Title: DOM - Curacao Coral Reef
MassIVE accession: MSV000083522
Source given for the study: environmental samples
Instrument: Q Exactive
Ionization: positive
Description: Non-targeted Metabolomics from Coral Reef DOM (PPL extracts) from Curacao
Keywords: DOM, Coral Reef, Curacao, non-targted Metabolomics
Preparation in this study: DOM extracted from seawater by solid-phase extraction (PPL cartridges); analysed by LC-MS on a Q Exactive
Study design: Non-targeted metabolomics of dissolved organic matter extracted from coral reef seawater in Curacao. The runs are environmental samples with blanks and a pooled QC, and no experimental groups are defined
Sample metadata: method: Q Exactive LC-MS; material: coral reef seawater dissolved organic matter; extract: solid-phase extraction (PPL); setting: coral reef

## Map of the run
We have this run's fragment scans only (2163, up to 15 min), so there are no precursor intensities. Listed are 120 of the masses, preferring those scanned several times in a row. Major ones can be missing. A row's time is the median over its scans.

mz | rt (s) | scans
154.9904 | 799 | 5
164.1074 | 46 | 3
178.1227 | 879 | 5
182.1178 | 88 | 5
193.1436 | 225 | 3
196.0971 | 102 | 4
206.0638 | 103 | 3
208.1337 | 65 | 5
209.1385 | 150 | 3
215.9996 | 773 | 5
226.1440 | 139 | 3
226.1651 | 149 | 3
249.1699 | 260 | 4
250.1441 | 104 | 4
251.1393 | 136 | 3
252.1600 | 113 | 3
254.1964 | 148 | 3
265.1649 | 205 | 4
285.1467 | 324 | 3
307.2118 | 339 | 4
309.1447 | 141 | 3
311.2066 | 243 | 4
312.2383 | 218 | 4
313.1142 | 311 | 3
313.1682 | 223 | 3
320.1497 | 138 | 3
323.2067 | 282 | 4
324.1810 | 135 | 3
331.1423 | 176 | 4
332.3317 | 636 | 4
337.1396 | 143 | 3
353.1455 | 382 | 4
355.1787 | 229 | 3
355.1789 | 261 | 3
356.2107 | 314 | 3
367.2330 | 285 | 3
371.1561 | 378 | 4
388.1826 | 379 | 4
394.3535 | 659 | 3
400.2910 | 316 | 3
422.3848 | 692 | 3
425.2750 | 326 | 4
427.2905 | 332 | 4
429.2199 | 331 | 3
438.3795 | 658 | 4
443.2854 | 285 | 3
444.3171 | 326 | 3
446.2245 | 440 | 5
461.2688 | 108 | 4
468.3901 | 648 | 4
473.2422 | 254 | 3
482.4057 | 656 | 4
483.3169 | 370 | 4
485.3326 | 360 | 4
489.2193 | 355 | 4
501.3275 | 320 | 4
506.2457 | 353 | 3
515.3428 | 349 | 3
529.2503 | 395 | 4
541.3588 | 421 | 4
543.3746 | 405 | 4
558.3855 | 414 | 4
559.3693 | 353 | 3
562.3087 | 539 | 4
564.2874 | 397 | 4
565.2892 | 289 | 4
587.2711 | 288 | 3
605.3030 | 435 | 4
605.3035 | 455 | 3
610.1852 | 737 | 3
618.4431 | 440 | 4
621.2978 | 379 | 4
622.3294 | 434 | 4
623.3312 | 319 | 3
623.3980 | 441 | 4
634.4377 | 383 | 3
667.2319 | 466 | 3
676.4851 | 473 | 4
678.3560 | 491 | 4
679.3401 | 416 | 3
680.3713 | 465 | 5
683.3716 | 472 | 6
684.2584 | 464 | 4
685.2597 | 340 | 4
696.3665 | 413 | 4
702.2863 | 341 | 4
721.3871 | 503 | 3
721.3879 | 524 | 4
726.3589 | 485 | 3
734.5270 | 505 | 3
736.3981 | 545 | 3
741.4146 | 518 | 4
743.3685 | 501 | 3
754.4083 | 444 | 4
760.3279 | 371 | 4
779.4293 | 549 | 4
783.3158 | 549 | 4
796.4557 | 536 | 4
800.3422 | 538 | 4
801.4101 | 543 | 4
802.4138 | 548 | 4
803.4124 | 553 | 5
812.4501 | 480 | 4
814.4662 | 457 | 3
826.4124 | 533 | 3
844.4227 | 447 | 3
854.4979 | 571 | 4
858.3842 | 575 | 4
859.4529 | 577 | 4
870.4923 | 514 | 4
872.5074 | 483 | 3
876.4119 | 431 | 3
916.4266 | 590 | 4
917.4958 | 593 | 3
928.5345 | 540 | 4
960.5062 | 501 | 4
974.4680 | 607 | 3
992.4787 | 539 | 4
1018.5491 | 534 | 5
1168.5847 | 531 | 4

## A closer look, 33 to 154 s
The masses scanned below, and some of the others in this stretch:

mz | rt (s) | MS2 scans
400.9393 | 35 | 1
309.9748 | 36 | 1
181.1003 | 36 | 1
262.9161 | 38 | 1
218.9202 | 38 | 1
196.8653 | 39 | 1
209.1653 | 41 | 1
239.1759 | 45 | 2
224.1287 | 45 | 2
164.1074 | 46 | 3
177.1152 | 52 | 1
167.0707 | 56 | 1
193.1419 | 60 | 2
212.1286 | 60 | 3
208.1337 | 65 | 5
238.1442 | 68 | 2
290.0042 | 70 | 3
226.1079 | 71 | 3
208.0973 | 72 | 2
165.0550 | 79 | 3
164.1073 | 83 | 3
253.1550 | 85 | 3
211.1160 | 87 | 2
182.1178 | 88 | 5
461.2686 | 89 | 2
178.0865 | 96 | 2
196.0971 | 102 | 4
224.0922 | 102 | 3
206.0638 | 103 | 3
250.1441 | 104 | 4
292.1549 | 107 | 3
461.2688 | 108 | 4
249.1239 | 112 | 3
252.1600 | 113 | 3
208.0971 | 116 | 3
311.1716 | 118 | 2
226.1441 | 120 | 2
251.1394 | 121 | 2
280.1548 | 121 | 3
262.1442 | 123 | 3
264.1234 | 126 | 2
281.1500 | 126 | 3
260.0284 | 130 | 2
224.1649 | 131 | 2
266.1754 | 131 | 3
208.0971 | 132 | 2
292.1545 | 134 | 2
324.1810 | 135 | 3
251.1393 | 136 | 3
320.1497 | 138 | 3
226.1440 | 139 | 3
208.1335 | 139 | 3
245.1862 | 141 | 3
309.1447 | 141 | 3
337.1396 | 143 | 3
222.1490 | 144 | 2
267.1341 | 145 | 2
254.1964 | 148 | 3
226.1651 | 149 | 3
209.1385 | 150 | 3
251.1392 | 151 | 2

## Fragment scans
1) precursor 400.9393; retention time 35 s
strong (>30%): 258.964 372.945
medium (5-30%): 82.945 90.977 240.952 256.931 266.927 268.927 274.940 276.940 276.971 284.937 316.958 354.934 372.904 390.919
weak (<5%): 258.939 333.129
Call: Likely inorganic or metal-containing ion.

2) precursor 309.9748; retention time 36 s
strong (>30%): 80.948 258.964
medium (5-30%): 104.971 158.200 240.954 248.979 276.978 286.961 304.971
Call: Likely inorganic or metal-containing ion. A better scan would help confirm this.

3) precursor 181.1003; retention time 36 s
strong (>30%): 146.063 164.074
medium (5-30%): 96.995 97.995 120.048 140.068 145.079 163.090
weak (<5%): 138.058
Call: Precursor loses NH3 to 164.074, H2O + NH3 to 146.063, 2 H2O to 145.079. Ranked ion formulas (unconfirmed): C6H17N2O2S+ 0.87. Top candidate: [M+H]+ of C6H16N2O2S. Assuming C6H17N2O2S+: assigned ions: 164.074 C6H14NO2S+, 163.090 C6H15N2OS+, 146.063 C6H12NOS+, 145.079 C6H13N2S+, 138.058 C4H12NO2S+, 120.048 C4H10NOS+.

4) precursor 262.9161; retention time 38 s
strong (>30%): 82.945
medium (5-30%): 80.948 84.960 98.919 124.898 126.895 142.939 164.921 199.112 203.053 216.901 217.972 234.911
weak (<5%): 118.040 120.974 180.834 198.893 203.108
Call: Likely inorganic or metal-containing ion.

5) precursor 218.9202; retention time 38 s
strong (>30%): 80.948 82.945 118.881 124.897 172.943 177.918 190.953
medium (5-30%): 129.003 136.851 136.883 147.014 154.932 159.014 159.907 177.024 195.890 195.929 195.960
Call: Likely inorganic or metal-containing ion.

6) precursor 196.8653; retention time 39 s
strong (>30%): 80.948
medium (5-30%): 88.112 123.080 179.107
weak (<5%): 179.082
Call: No confident match or formula.

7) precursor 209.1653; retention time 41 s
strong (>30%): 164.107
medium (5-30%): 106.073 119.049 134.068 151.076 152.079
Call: C12H21N2O+; most likely C12H20N2O as [M+H]+. No structure assigned.
Ranked candidates for C12H20N2O [M+H]+: 2,6-bis[(dimethylamino)methyl]phenol, CN(C)Cc1cccc(CN(C)C)c1O 0.11 | 2,4-bis[(dimethylamino)methyl]phenol, CN(C)Cc1ccc(O)c(CN(C)C)c1 0.05 | none of these 0.84
Peaks: m/z 164.107 C10H14NO+

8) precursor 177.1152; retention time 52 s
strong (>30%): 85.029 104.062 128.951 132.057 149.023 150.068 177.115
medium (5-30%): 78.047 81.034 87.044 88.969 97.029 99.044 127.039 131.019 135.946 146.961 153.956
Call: Precursor loses C2H7N to 132.057.

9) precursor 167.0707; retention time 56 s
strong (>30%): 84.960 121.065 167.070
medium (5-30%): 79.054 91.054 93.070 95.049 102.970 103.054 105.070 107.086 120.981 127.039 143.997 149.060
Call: Ion formula C9H11O3+; adduct and structure open.

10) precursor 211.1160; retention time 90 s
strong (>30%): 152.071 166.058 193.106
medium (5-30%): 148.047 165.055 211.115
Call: Ion formula C11H16NO3+; adduct and structure open. What was isolated is the M+1 isotope of that ion.

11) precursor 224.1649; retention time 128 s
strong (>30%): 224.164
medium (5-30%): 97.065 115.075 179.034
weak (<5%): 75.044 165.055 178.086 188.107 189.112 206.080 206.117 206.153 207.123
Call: Ion formula C13H22NO2+; adduct and structure open.
Peaks: m/z 75.044 C3H7O2+ | m/z 97.065 C6H9O+ | m/z 115.075 C6H11O2+ | m/z 206.153 C13H20NO+ | m/z 224.164 C13H22NO2+ precursor

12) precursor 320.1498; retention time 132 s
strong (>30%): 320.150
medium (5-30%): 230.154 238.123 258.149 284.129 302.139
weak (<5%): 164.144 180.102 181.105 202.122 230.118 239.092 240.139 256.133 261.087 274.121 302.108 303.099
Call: C17H22NO5+; most likely C17H21NO5 as [M+H]+. No structure assigned.
Peaks: m/z 164.144 C11H18N+ | m/z 180.102 C10H14NO2+ | m/z 202.122 C13H16NO+ | m/z 230.118 C14H16NO2+ | m/z 230.154 C15H20NO+ | m/z 238.123 C16H16NO+ | m/z 239.092 C12H15O5+ | m/z 240.139 C16H18NO+ | m/z 256.133 C16H18NO2+ | m/z 258.149 C16H20NO2+ | m/z 284.129 C17H18NO3+ | m/z 302.139 C17H20NO4+ | m/z 320.150 C17H22NO5+ precursor

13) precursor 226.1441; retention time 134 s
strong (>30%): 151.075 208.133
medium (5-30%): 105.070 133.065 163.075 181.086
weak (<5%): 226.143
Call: C12H20NO3+; most likely C12H19NO3 as [M+H]+. No structure assigned.
Peaks: m/z 105.070 C8H9+ | m/z 133.065 C9H9O+ | m/z 151.075 C9H11O2+ | m/z 163.075 C10H11O2+ | m/z 181.086 C10H13O3+ | m/z 208.133 C12H18NO2+ | m/z 226.143 C12H20NO3+ precursor

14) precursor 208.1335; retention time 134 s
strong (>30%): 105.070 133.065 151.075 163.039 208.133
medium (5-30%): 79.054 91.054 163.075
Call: Elutes with scan 13, and together they fit one molecule, C12H19NO3, as [M+H]+ there and [M+H-H2O]+ here. The ion is then C12H18NO2+.
Peaks: m/z 79.054 C6H7+ | m/z 91.054 C7H7+ | m/z 105.070 C8H9+ | m/z 133.065 C9H9O+ | m/z 151.075 C9H11O2+ | m/z 163.075 C10H11O2+ | m/z 208.133 C12H18NO2+ precursor

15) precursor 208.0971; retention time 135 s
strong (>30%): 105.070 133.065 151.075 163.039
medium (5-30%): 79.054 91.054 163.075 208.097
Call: Ion formula C11H14NO3+; adduct and structure open.
Peaks: m/z 79.054 C6H7+ | m/z 91.054 C7H7+ | m/z 105.070 C8H9+ | m/z 133.065 C9H9O+ | m/z 151.075 C9H11O2+ | m/z 163.039 C9H7O3+ | m/z 163.075 C10H11O2+ | m/z 208.097 C11H14NO3+ precursor

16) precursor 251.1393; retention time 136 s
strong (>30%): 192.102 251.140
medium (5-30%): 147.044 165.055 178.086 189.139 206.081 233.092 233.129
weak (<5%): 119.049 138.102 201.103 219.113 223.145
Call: Ion formula C13H19N2O3+; adduct and structure open.
Peaks: m/z 119.049 C8H7O+ | m/z 147.044 C9H7O2+ | m/z 165.055 C9H9O3+ | m/z 178.086 C10H12NO2+ | m/z 189.139 C12H17N2+ | m/z 192.102 C11H14NO2+ | m/z 201.103 C12H13N2O+ | m/z 206.081 C11H12NO3+ | m/z 219.113 C12H15N2O2+ | m/z 223.145 C12H19N2O2+ | m/z 233.129 C13H17N2O2+ | m/z 251.140 C13H19N2O3+ precursor

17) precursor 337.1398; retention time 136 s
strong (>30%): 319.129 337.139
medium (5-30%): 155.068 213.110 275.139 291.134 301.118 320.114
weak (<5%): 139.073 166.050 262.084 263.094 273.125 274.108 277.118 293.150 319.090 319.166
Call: C16H21N2O6+; most likely C16H20N2O6 as [M+H]+. No structure assigned.
Peaks: m/z 166.050 C8H8NO3+ | m/z 262.084 C14H14O5+• | m/z 274.108 C15H16NO4+ | m/z 275.139 C15H19N2O3+ | m/z 277.118 C14H17N2O4+ | m/z 291.134 C15H19N2O4+ | m/z 293.150 C15H21N2O4+ | m/z 301.118 C16H17N2O4+ | m/z 319.129 C16H19N2O5+ | m/z 337.139 C16H21N2O6+ precursor

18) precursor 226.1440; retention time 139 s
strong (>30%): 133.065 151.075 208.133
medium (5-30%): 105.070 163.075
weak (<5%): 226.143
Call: C12H20NO3+; most likely C12H19NO3 as [M+H]+. No structure assigned.
Peaks: m/z 105.070 C8H9+ | m/z 133.065 C9H9O+ | m/z 151.075 C9H11O2+ | m/z 163.075 C10H11O2+ | m/z 208.133 C12H18NO2+ | m/z 226.143 C12H20NO3+ precursor

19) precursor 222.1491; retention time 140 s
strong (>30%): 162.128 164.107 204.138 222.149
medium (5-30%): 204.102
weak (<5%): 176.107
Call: Ion formula C13H20NO2+; adduct and structure open.
Peaks: m/z 162.128 C11H16N+ | m/z 164.107 C10H14NO+ | m/z 176.107 C11H14NO+ | m/z 204.138 C13H18NO+ | m/z 222.149 C13H20NO2+ precursor

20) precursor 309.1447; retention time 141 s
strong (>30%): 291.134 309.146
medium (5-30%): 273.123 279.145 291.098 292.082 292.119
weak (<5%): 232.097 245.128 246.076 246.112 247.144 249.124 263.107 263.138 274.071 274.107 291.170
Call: Ion formula C15H21N2O5+; adduct and structure open.
Peaks: m/z 232.097 C13H14NO3+ | m/z 246.076 C13H12NO4+ | m/z 246.112 C14H16NO3+ | m/z 247.144 C14H19N2O2+ | m/z 249.124 C13H17N2O3+ | m/z 263.138 C14H19N2O3+ | m/z 273.123 C15H17N2O3+ | m/z 274.107 C15H16NO4+ | m/z 291.134 C15H19N2O4+ | m/z 292.119 C15H18NO5+ | m/z 309.146 C15H21N2O5+ precursor

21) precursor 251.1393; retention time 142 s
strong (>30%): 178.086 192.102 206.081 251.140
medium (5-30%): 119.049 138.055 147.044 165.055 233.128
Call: Ion formula C13H19N2O3+; adduct and structure open.
Peaks: m/z 119.049 C8H7O+ | m/z 138.055 C7H8NO2+ | m/z 147.044 C9H7O2+ | m/z 165.055 C9H9O3+ | m/z 178.086 C10H12NO2+ | m/z 192.102 C11H14NO2+ | m/z 206.081 C11H12NO3+ | m/z 233.128 C13H17N2O2+ | m/z 251.140 C13H19N2O3+ precursor

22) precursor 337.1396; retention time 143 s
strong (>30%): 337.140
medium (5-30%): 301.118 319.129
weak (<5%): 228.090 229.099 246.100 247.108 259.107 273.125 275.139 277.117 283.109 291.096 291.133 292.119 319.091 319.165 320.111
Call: C16H21N2O6+; most likely C16H20N2O6 as [M+H]+. No structure assigned.
Peaks: m/z 246.100 C13H14N2O3+• | m/z 247.108 C13H15N2O3+ | m/z 259.107 C14H15N2O3+ | m/z 273.125 C15H17N2O3+ | m/z 275.139 C15H19N2O3+ | m/z 277.117 C14H17N2O4+ | m/z 283.109 C16H15N2O3+ | m/z 291.133 C15H19N2O4+ | m/z 292.119 C15H18NO5+ | m/z 301.118 C16H17N2O4+ | m/z 319.129 C16H19N2O5+ | m/z 337.140 C16H21N2O6+ precursor

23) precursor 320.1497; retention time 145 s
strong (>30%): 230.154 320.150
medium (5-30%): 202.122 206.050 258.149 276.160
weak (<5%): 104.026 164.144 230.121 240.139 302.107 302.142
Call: C17H22NO5+; most likely C17H21NO5 as [M+H]+. No structure assigned.
Peaks: m/z 164.144 C11H18N+ | m/z 202.122 C13H16NO+ | m/z 230.154 C15H20NO+ | m/z 240.139 C16H18NO+ | m/z 258.149 C16H20NO2+ | m/z 276.160 C16H22NO3+ | m/z 320.150 C17H22NO5+ precursor

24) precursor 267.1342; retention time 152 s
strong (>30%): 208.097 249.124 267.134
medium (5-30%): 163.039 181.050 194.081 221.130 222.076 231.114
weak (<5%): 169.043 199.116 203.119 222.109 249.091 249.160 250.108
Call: C13H19N2O4+; most likely C13H18N2O4 as [M+H]+. No structure assigned.
Peaks: m/z 163.039 C9H7O3+ | m/z 181.050 C9H9O4+ | m/z 194.081 C10H12NO3+ | m/z 208.097 C11H14NO3+ | m/z 222.076 C11H12NO4+ | m/z 231.114 C13H15N2O2+ | m/z 249.124 C13H17N2O3+ | m/z 250.108 C13H16NO4+ | m/z 267.134 C13H19N2O4+ precursor

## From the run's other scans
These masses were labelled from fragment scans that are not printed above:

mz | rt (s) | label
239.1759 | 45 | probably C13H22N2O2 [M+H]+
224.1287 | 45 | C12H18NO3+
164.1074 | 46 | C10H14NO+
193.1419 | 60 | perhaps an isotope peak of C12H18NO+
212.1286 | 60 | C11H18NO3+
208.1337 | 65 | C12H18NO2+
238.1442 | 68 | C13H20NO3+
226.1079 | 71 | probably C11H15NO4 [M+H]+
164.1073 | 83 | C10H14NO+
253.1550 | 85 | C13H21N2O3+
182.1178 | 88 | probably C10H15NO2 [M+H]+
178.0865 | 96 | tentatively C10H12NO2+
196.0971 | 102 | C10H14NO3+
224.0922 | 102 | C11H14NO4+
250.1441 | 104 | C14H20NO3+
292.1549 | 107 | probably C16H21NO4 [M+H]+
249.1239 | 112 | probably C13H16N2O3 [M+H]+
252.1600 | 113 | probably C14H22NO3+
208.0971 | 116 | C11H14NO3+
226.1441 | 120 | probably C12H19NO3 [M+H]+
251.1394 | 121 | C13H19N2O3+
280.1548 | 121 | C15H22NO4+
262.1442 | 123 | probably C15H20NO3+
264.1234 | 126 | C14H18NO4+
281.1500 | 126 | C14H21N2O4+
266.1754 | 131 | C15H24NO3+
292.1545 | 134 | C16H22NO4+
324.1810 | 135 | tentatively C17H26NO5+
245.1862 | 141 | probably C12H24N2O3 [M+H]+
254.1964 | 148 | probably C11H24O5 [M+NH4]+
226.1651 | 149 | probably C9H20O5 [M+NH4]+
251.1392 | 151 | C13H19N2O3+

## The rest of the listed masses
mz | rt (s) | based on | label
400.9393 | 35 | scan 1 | probably an inorganic or metal-containing ion
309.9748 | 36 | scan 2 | probably an inorganic or metal-containing ion
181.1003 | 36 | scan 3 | unlabelled
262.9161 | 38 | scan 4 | probably an inorganic or metal-containing ion
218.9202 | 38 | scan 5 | probably an inorganic or metal-containing ion
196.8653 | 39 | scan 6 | unlabelled
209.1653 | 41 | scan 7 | probably C12H20N2O [M+H]+
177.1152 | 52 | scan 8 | unlabelled
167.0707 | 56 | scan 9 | probably C9H11O3+
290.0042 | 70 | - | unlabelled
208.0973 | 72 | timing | probably [M+H-H2O]+ of the molecule that gives 226.1079 (C11H15NO4)
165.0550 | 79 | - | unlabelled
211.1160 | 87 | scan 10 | perhaps an isotope peak of C11H16NO3+
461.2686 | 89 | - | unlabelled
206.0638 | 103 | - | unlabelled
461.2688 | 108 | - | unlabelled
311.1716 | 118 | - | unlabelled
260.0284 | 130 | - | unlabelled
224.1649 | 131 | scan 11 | C13H22NO2+
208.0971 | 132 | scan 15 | C11H14NO3+
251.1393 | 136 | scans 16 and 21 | C13H19N2O3+
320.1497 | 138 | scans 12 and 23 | probably C17H21NO5 [M+H]+
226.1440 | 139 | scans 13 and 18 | probably C12H19NO3 [M+H]+
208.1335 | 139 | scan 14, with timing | probably [M+H-H2O]+ of the molecule that gives 226.1440 (C12H19NO3)
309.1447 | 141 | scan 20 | C15H21N2O5+
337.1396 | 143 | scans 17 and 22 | probably C16H20N2O6 [M+H]+
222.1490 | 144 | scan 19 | C13H20NO2+
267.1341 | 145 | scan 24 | probably C13H18N2O4 [M+H]+
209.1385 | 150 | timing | probably [M+H]+ of the molecule that gives 226.1651 (C9H20O5)

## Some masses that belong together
- At 71 s, 2 masses probably come from one molecule, C11H15NO4: 226.1079 [M+H]+ and 208.0973 [M+H-H2O]+.
- At 139 s, 2 masses probably come from one molecule, C12H19NO3: 226.1440 [M+H]+ and 208.1335 [M+H-H2O]+.
- At 149 s, 2 masses probably come from one molecule, C9H20O5: 226.1651 [M+NH4]+ and 209.1385 [M+H]+.